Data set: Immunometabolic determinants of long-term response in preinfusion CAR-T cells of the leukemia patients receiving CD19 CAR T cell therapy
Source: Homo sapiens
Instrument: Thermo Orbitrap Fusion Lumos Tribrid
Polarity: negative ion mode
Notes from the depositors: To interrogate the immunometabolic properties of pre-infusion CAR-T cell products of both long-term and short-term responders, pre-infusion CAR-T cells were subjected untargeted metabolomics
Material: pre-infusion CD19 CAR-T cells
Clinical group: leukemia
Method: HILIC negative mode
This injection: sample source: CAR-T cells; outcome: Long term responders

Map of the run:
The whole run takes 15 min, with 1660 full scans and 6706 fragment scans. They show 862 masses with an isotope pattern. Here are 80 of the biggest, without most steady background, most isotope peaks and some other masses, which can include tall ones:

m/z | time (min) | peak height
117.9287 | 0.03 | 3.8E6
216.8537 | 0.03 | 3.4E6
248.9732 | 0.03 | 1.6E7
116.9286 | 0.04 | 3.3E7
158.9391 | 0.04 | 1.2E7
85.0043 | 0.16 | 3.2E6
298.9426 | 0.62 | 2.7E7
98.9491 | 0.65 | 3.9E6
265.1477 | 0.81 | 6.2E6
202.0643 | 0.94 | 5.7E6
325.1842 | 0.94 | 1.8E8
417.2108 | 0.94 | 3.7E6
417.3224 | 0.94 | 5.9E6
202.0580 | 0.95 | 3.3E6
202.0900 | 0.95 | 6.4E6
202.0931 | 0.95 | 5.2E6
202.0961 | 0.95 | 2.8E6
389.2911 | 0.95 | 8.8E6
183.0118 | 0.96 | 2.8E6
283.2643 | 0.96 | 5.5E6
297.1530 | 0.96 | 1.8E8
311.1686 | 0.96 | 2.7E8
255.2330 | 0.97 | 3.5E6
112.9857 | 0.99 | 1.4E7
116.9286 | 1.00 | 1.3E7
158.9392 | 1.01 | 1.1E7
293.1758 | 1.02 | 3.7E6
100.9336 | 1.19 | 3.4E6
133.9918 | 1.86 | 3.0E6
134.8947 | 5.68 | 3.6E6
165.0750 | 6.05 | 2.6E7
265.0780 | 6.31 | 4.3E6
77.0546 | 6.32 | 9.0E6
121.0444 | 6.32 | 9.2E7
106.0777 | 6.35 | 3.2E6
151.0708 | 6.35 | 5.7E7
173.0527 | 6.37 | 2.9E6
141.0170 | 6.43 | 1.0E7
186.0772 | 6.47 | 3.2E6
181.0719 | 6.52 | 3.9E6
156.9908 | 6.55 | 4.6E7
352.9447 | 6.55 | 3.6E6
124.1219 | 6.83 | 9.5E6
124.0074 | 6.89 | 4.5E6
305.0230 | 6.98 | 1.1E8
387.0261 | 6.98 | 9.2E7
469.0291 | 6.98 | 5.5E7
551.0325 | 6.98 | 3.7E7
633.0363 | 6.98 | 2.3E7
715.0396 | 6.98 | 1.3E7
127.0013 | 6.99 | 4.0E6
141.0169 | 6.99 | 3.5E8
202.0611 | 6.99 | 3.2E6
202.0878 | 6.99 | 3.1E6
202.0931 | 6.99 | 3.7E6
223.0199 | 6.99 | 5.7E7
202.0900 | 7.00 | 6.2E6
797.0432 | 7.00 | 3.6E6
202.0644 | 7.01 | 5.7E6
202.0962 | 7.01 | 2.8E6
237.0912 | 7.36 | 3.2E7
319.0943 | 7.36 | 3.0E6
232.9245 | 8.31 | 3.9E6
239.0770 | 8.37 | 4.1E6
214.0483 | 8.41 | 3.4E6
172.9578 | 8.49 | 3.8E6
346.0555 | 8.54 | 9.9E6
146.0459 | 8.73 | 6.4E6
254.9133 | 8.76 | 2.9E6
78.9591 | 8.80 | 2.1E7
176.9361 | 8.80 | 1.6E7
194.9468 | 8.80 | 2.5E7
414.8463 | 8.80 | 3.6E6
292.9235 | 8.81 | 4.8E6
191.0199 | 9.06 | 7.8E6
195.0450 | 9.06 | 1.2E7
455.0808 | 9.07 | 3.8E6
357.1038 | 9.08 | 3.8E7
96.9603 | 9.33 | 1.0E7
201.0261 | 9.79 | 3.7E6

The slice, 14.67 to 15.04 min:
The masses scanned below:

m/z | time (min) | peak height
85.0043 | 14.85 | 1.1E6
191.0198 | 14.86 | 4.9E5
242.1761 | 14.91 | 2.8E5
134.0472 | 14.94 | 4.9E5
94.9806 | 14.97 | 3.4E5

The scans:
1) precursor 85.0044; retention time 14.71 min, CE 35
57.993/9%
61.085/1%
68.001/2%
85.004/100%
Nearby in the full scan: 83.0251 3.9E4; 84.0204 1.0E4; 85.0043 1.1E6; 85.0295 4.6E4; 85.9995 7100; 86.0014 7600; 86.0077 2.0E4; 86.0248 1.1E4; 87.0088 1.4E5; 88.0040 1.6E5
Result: Ion C2HN2O2-, likely [M-H]- of C2H2N2O2; structure open.
Peak assignments: 85.004 = precursor | 68.001 = C2N2O-• | 57.993 = CNO2- (loss of HCN)

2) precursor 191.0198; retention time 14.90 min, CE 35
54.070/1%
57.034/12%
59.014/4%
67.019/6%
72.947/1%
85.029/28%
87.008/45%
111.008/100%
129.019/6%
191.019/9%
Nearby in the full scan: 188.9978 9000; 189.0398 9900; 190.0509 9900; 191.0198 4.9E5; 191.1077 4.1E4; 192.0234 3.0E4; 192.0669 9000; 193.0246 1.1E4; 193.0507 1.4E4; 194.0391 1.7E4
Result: Level 2: Citric acid | C6H8O7 | [M-H]- | O=C(O)CC(O)(CC(=O)O)C(=O)O.
Peak assignments: 191.019 = precursor | 129.019 = C5H5O4- (loss of CH2O3) | 111.008 = C5H3O3- (loss of CH4O4) | 87.008 = C3H3O3- (loss of C3H4O4) | 85.029 = C4H5O2- (loss of C2H2O5) | 67.019 = C4H3O- (loss of C2H4O6) | 59.014 = C2H3O2- acetate or sugar cross-ring ion | 57.034 = C3H5O- (loss of C3H2O6)

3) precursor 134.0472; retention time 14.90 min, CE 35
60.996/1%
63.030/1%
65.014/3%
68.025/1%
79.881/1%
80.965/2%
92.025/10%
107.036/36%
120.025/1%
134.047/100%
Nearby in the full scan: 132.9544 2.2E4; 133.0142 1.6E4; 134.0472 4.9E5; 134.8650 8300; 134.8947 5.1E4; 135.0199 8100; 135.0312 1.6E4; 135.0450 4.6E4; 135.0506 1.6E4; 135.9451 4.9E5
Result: Best structure, with high confidence: Adenine, Nc1nc[nH]c2ncnc1-2 (C5H5N5, [M-H]-).
Peak assignments: 134.047 = precursor | 107.036 = C4H3N4- (loss of HCN) | 92.025 = C4H2N3- (loss of CH2N2) | 65.014 = C3HN2- (loss of C2H3N3)
Possible structures for C5H5N5 [M-H]- (probability): Adenine, Nc1nc[nH]c2ncnc1-2: 95% | something else: 5%

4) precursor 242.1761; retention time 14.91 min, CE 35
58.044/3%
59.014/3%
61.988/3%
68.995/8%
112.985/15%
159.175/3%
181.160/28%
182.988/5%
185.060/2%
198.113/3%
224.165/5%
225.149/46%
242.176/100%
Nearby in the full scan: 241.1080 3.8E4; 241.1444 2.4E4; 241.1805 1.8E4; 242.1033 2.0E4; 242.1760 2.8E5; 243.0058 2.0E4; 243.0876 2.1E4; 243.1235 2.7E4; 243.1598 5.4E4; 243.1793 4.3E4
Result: Ion C13H24NO3-, likely [M-H]- of C13H25NO3; structure open. Likely class: Fatty Acyls.
Peak assignments: 242.176 = precursor | 225.149 = C13H21O3- (loss of NH3) | 224.165 = C13H22NO2- (loss of H2O) | 198.113 = C10H16NO3- (loss of C3H8) | 181.160 = C12H21O- (loss of CH3NO2) | 159.175 = C10H23O- (loss of C3HNO2) | 59.014 = C2H3O2- (loss of C11H21NO)
Possible structures for C13H25NO3 [M-H]- (probability): 13-amino-13-oxotridecanoic acid, NC(=O)CCCCCCCCCCCC(=O)O (in silico): 18% | something else: 82%

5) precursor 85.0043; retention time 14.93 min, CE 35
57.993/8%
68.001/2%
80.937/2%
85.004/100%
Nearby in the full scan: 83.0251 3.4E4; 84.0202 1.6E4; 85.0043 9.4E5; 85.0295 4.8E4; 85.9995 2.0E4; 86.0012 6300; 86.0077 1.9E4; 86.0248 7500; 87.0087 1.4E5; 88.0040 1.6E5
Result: Ion C2HN2O2-, likely [M-H]- of C2H2N2O2; structure open.
Peak assignments: 85.004 = precursor | 68.001 = C2N2O-• | 57.993 = CNO2- (loss of HCN)
Possible structures for C2H2N2O2 [M-H]- (probability): 1-cyano-N-hydroxyformamide, N#CC(=O)NO: 30% | Furoxan, [O-][n+]1ccno1: 9% | something else: 61%

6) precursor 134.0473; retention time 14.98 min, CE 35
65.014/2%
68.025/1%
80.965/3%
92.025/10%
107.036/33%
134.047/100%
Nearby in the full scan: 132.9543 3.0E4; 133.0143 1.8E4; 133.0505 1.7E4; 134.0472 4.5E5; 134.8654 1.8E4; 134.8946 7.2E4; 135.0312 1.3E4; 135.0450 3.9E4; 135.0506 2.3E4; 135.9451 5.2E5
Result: Best structure, with high confidence: Adenine, Nc1nc[nH]c2ncnc1-2 (C5H5N5, [M-H]-).
Peak assignments: 134.047 = precursor | 107.036 = C4H3N4- (loss of HCN) | 92.025 = C4H2N3- (loss of CH2N2) | 65.014 = C3HN2- (loss of C2H3N3)
Possible structures for C5H5N5 [M-H]- (probability): Adenine, Nc1nc[nH]c2ncnc1-2: 95% | something else: 5%

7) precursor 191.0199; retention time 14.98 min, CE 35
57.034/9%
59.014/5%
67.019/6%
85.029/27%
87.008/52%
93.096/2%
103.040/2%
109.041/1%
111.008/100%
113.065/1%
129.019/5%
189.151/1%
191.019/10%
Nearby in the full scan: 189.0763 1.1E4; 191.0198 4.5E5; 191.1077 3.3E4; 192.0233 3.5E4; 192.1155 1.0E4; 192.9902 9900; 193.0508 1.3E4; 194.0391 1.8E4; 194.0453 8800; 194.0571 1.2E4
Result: [M-H]-, C6H8O7, O=C(O)CC(O)(CC(=O)O)C(=O)O, Citric acid [level 2].
Peak assignments: 191.019 = precursor | 129.019 = C5H5O4- (loss of CH2O3) | 111.008 = C5H3O3- (loss of CH4O4) | 87.008 = C3H3O3- (loss of C3H4O4) | 85.029 = C4H5O2- (loss of C2H2O5) | 67.019 = C4H3O- (loss of C2H4O6) | 59.014 = C2H3O2- acetate or sugar cross-ring ion | 57.034 = C3H5O- (loss of C3H2O6)

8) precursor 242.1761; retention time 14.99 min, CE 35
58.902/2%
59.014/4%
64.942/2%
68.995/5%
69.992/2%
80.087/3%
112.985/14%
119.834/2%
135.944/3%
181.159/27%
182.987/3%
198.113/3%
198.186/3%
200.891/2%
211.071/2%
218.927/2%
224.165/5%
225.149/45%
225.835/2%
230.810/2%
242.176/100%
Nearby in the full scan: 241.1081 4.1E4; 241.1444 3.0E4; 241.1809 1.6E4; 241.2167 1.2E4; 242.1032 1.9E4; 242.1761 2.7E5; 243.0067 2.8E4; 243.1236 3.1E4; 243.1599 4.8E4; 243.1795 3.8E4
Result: Ion C13H24NO3-, likely [M-H]- of C13H25NO3; structure open.
Peak assignments: 242.176 = precursor | 225.149 = C13H21O3- (loss of NH3) | 224.165 = C13H22NO2- (loss of H2O) | 198.186 = C12H24NO- (loss of CO2) | 198.113 = C10H16NO3- (loss of C3H8) | 181.159 = C12H21O- (loss of CH3NO2) | 59.014 = C2H3O2- (loss of C11H21NO)
Possible structures for C13H25NO3 [M-H]- (probability): 13-amino-13-oxotridecanoic acid, NC(=O)CCCCCCCCCCCC(=O)O (in silico): 18% | something else: 82%

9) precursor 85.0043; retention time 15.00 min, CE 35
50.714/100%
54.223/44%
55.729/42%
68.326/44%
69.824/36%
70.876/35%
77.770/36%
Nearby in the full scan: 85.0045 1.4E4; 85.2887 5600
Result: The ion is C2HN2O2-. This scan alone may not settle the call. Some main peaks are unassigned, so the spectrum may be mixed.

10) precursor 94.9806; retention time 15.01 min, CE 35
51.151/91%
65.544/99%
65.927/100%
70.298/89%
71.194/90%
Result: Reads as inorganic or metal-containing ion. This scan alone may not settle the call.

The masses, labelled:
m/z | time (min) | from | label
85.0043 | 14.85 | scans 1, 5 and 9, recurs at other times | probably C2H2N2O2 [M-H]- (perhaps background, or a peak's tail)
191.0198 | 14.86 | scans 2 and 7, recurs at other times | putatively Citric acid, C6H8O7 [M-H]- (perhaps background, or a peak's tail)
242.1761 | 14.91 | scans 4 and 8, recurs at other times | probably C13H25NO3 [M-H]- (perhaps background, or a peak's tail)
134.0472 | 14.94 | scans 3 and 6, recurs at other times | Adenine, C5H5N5 [M-H]- (perhaps background, or a peak's tail)
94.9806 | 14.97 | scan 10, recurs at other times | probably an inorganic or metal-containing ion (perhaps background, or a peak's tail)